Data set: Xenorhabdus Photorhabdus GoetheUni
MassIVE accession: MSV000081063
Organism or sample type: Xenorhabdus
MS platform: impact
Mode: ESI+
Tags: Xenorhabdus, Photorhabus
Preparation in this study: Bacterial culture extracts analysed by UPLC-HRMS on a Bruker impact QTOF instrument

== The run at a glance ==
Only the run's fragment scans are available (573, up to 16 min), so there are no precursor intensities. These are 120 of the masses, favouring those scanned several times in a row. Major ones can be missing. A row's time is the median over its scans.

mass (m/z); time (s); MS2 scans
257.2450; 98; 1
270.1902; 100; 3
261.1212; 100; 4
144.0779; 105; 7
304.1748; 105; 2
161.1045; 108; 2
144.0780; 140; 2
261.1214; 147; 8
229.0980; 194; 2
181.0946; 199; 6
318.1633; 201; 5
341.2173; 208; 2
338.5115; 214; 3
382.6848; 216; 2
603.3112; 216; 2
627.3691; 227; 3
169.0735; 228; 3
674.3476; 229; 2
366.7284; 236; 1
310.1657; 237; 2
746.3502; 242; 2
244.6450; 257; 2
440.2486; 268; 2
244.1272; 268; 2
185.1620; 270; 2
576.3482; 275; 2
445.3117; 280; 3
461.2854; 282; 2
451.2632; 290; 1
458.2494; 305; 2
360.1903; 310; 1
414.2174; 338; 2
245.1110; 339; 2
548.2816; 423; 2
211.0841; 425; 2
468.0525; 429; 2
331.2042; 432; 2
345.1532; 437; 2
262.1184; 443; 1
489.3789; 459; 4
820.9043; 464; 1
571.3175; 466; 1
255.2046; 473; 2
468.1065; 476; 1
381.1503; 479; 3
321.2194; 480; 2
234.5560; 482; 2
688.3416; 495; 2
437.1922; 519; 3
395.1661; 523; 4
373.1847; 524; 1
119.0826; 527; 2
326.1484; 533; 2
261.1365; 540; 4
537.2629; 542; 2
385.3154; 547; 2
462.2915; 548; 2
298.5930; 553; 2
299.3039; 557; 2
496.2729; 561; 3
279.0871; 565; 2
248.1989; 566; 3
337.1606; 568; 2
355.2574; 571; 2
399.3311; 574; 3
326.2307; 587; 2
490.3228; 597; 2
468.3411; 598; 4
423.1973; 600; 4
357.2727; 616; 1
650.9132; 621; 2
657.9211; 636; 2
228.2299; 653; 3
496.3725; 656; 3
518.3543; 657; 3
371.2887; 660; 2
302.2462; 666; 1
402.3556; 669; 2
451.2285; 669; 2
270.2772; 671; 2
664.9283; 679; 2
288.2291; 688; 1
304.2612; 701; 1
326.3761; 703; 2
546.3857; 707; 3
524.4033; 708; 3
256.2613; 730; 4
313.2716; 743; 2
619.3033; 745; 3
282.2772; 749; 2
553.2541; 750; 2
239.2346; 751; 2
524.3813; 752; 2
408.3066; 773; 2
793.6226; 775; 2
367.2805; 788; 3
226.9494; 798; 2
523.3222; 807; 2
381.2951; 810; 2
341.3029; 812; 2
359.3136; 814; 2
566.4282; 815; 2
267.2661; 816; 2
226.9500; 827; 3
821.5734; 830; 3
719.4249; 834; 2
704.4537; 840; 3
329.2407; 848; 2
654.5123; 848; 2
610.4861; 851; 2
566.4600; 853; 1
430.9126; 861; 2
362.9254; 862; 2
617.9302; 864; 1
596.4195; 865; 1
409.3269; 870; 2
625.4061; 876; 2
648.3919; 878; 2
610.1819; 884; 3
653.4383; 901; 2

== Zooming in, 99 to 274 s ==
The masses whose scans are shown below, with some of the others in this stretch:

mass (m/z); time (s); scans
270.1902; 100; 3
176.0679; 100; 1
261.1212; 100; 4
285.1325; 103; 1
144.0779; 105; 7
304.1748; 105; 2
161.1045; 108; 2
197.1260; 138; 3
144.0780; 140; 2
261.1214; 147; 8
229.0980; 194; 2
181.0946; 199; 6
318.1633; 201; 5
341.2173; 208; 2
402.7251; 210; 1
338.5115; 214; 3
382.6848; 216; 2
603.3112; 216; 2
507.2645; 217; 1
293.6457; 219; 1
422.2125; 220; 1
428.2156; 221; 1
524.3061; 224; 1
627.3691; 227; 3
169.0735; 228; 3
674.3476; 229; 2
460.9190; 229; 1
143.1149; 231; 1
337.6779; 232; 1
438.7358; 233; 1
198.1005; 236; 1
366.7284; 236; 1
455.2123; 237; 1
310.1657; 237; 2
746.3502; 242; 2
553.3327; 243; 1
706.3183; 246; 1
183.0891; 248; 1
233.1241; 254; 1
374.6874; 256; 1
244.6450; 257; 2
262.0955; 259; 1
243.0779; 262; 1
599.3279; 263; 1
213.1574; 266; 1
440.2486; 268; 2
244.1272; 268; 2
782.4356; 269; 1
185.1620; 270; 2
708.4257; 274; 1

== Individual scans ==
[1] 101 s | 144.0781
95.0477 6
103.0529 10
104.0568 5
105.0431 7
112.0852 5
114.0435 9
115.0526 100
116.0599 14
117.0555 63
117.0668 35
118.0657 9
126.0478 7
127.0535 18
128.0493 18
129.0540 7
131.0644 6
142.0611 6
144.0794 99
Neutral losses: HCN to 117.0668. By mass alone: 127.0535 C10H7+, 115.0526 C9H7+, 103.0529 C8H7+.

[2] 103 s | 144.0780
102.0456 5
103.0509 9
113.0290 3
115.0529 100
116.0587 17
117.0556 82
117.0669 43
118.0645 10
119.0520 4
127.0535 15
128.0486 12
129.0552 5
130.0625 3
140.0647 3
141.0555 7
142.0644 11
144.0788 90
Neutral losses: HCN to 117.0669. By mass alone: 128.0486 C9H6N+, 115.0529 C9H7+.

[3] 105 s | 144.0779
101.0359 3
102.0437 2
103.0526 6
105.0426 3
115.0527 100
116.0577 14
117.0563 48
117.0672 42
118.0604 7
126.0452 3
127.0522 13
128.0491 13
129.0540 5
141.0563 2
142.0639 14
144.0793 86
Neutral losses: NH3 to 127.0522, HCN to 117.0672. By mass alone: 142.0639 C10H8N+, 115.0527 C9H7+.

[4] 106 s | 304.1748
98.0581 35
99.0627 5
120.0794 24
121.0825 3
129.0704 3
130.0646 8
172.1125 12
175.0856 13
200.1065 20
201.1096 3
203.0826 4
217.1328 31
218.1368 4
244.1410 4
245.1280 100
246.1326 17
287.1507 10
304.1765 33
[M+H]+ of C15H21N5O2; probably N=C(N)NCCCC1NC(=O)C(Cc2ccccc2)NC1=O or a near isomer. (p = 0.73). Likely class: Carboxylic acids and derivatives.
Peak assignments: m/z 304.1765 precursor; m/z 245.1280 C14H17N2O2+; m/z 217.1328 C13H17N2O+; m/z 200.1065 C13H14NO+; m/z 175.0856 C10H11N2O+; m/z 130.0646 C9H8N+; m/z 120.0794 C8H10N+

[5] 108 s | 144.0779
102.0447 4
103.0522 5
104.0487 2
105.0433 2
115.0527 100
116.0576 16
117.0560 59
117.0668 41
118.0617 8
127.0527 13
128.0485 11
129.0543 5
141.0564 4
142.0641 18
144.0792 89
Neutral losses: HCN to 117.0668. By mass alone: 142.0641 C10H8N+, 128.0485 C9H6N+, 127.0527 C10H7+, 115.0527 C9H7+.

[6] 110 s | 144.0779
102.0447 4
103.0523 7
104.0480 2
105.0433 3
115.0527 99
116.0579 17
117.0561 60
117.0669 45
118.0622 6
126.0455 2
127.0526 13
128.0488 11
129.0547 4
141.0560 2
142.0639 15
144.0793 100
Neutral losses: HCN to 117.0669. By mass alone: 142.0639 C10H8N+, 127.0526 C10H7+, 115.0527 C9H7+.

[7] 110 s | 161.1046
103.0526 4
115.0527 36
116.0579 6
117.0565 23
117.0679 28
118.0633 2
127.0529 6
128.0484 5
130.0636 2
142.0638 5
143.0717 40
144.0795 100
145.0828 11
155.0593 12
By mass alone: 144.0795 C10H10N+, 115.0527 C9H7+.

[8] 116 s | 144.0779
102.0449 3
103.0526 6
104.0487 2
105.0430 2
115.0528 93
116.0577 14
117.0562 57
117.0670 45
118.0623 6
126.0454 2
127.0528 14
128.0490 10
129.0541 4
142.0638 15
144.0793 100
Neutral losses: HCN to 117.0670. By mass alone: 142.0638 C10H8N+, 127.0528 C10H7+, 115.0528 C9H7+.

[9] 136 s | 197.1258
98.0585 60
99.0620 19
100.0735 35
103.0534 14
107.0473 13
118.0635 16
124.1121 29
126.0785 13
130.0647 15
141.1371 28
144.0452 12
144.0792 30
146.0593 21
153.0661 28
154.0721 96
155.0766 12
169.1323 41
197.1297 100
By mass alone: 141.1371 C8H17N2+.

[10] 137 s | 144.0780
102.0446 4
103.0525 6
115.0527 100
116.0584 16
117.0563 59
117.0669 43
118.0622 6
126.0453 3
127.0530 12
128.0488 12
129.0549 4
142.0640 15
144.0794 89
Neutral losses: HCN to 117.0669. By mass alone: 142.0640 C10H8N+, 127.0530 C10H7+, 115.0527 C9H7+.

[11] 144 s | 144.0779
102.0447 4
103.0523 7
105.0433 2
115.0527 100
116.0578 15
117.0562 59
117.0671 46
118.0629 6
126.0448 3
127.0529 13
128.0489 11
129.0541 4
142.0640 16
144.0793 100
Neutral losses: HCN to 117.0671. By mass alone: 142.0640 C10H8N+, 127.0529 C10H7+, 115.0527 C9H7+.

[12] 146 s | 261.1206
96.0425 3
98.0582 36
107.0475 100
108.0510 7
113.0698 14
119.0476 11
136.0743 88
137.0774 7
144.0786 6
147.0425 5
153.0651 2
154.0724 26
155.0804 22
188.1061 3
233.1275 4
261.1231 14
[M+H]+ of C14H16N2O3; probably cyclo(tyrosyl-prolyl), O=C1NC(Cc2ccc(O)cc2)C(=O)N2CCCC12 or a near isomer. (p = 0.84). Likely class: Carboxylic acids and derivatives.
Peak assignments: m/z 261.1231 precursor; m/z 233.1275 C13H17N2O2+; m/z 155.0804 C7H11N2O2+; m/z 154.0724 C7H10N2O2+•; m/z 147.0425 C9H7O2+; m/z 136.0743 C8H10NO+; m/z 119.0476 C8H7O+; m/z 113.0698 C5H9N2O+; m/z 107.0475 C7H7O+

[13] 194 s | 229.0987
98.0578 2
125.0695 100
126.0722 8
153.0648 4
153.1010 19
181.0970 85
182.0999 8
Ion formula probably C10H17N2O2S+. This spectrum alone may not be enough to confirm it. (p = 0.78).
Candidates for C10H16N2O2S [M+H]+, with the chance of each: cyclo(methionylpropyl), CSCCC1NC(=O)C2CCCN2C1=O: 38%; none of these: 62%
Peak assignments: m/z 153.1010 C8H13N2O+; m/z 153.0648 C7H9N2O2+; m/z 125.0695 C6H9N2O+

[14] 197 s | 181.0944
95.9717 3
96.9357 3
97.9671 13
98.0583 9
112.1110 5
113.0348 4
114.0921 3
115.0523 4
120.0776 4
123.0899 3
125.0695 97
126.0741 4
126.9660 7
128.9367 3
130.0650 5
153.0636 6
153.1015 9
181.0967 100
By mass alone: 112.1110 C7H14N+.

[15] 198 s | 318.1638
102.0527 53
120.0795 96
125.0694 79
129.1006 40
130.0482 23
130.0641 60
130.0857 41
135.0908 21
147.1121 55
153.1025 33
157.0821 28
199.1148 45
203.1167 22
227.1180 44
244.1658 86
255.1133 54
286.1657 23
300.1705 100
Ion formula probably C13H24N3O6+.

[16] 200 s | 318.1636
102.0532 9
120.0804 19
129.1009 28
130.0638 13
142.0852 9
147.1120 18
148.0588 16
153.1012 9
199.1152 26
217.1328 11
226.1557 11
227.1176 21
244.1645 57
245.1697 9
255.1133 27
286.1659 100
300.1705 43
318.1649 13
Ion formula probably C13H24N3O6+. This spectrum alone may not be enough to confirm it.

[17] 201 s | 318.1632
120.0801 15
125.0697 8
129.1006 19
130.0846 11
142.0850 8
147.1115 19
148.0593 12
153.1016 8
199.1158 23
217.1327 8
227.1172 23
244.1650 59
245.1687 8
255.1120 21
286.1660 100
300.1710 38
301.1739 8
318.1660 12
By mass alone: 153.1016 C8H13N2O+, 147.1115 C6H15N2O2+, 120.0801 C8H10N+. Often a marker: 120.0801 (phenylalanine immonium); isomers are possible.

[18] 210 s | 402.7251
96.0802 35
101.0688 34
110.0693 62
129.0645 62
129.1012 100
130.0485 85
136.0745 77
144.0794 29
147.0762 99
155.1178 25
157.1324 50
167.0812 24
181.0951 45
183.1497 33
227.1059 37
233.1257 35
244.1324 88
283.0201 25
By mass alone: 157.1324 C8H17N2O+, 144.0794 C10H10N+, 130.0485 C5H8NO3+, 129.1012 C6H13N2O+, 129.0645 C5H9N2O2+, 96.0802 C6H10N+.

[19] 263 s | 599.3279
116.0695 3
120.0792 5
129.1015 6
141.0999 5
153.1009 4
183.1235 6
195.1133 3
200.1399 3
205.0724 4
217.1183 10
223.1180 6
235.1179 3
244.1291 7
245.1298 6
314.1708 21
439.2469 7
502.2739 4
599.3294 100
By mass alone: 129.1015 C6H13N2O+, 120.0792 C8H10N+, 116.0695 C5H10NO2+. Often a marker: 120.0792 (phenylalanine immonium); isomers are possible.

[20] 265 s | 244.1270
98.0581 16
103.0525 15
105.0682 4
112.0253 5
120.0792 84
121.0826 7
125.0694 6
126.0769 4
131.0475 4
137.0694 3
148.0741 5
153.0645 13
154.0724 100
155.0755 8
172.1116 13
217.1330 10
Ion formula C10H18N3O4+; adduct and structure open. May be an in-source fragment. (p = 0.97).
Peak assignments: m/z 154.0724 C7H10N2O2+•; m/z 153.0645 C7H9N2O2+; m/z 148.0741 C9H10NO+; m/z 131.0475 C9H7O+; m/z 125.0694 C6H9N2O+; m/z 120.0792 C8H10N+

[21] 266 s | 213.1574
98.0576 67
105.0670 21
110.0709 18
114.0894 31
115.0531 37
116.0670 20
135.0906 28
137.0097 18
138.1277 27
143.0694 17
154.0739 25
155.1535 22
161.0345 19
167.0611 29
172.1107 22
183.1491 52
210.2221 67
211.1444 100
Ion formula probably C11H21N2O2+. A better scan would help confirm this. Much of the strong signal is not assigned to this ion.

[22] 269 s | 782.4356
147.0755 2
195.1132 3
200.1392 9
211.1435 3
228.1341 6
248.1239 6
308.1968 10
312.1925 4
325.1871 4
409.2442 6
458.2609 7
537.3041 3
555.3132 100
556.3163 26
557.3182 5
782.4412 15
[M+H]+ of C35H59N9O11; a weak lead is CCC(C)C(NC(=O)C(N)CC(N)=O)C(=O)N1CCCC1C(=O)N1CCCC1C(=O)NC(CC(C)C)C(=O)NC(C(=O)NC(CCC(N)=O)C(=O)O)C(C)O or something close to it. (p = 0.52). Likely class: Polypeptides.
Candidates for C35H59N9O11 [M+H]+, with the chance of each: CCC(C)C(NC(=O)C(N)CC(N)=O)C(=O)N1CCCC1C(=O)N1CCCC1C(=O)NC(CC(C)C)C(=O)NC(C(=O)NC(CCC(N)=O)C(=O)O)C(C)O: 43%; none of these: 57%
Peak assignments: m/z 782.4412 precursor; m/z 248.1239 C10H14N7O+

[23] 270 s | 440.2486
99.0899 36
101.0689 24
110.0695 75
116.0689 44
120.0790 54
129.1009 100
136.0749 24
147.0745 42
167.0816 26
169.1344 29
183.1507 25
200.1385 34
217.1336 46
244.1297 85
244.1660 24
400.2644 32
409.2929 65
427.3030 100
Likely formula C20H33N5O6 ([M+H]+, ion C20H34N5O6+). A better scan would help confirm this. (p = 0.93).
Candidates for C20H33N5O6 [M+H]+, with the chance of each: CC(C)C(NC(=O)C1CCCN1)C(=O)N1CCCC1C(=O)NC(CCC(N)=O)C(=O)O (in silico): 21%; none of these: 79%
Peak assignments: m/z 200.1385 C9H18N3O2+; m/z 147.0745 C5H11N2O3+; m/z 136.0749 C8H10NO+; m/z 129.1009 C6H13N2O+; m/z 120.0790 C8H10N+; m/z 116.0689 C5H10NO2+

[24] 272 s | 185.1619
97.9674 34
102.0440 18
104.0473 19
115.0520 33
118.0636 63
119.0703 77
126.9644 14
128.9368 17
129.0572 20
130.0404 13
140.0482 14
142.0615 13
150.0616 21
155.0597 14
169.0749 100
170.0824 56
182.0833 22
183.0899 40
Not annotated.

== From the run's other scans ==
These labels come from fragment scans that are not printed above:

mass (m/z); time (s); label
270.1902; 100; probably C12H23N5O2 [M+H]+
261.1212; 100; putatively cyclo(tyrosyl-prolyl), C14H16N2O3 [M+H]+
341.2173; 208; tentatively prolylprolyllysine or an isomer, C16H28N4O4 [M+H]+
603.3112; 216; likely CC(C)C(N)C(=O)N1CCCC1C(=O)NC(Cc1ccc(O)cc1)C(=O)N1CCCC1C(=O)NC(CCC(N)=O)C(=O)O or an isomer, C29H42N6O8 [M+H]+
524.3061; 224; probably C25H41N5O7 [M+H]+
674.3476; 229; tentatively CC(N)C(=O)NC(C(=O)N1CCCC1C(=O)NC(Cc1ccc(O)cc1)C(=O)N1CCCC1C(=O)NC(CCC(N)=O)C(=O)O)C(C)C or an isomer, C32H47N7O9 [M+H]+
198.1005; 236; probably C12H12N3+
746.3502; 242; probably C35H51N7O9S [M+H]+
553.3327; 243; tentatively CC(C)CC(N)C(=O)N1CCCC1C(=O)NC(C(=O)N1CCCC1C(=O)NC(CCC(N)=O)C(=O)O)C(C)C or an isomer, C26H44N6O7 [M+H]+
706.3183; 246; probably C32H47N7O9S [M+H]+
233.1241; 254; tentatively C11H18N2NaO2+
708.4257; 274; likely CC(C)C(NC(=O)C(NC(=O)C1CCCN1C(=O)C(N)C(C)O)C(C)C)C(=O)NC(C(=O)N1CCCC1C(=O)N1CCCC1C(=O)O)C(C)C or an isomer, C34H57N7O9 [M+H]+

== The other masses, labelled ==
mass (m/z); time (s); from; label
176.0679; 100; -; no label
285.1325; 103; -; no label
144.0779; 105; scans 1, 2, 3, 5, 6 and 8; no label
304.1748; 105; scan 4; likely N=C(N)NCCCC1NC(=O)C(Cc2ccccc2)NC1=O or an isomer, C15H21N5O2 [M+H]+
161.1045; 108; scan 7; no label
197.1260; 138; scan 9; no label
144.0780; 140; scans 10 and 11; no label
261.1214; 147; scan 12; likely cyclo(tyrosyl-prolyl) or an isomer, C14H16N2O3 [M+H]+
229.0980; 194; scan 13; tentatively C10H17N2O2S+
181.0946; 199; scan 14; no label
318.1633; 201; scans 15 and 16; tentatively C13H24N3O6+
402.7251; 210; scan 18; no label
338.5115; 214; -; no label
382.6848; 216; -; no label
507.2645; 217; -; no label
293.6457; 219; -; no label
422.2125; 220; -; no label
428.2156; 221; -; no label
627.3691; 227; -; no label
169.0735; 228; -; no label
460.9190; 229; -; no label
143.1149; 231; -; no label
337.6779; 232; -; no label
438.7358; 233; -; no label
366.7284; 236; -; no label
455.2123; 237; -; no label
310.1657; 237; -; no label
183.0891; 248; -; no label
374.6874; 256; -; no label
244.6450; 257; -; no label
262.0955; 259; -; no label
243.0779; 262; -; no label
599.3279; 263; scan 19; no label
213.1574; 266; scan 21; tentatively C11H21N2O2+ (the spectrum may be mixed)
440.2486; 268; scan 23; probably C20H33N5O6 [M+H]+
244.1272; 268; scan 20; probably C10H18N3O4+
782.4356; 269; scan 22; tentatively CCC(C)C(NC(=O)C(N)CC(N)=O)C(=O)N1CCCC1C(=O)N1CCCC1C(=O)NC(CC(C)C)C(=O)NC(C(=O)NC(CCC(N)=O)C(=O)O)C(C)O or an isomer, C35H59N9O11 [M+H]+
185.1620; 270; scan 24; no label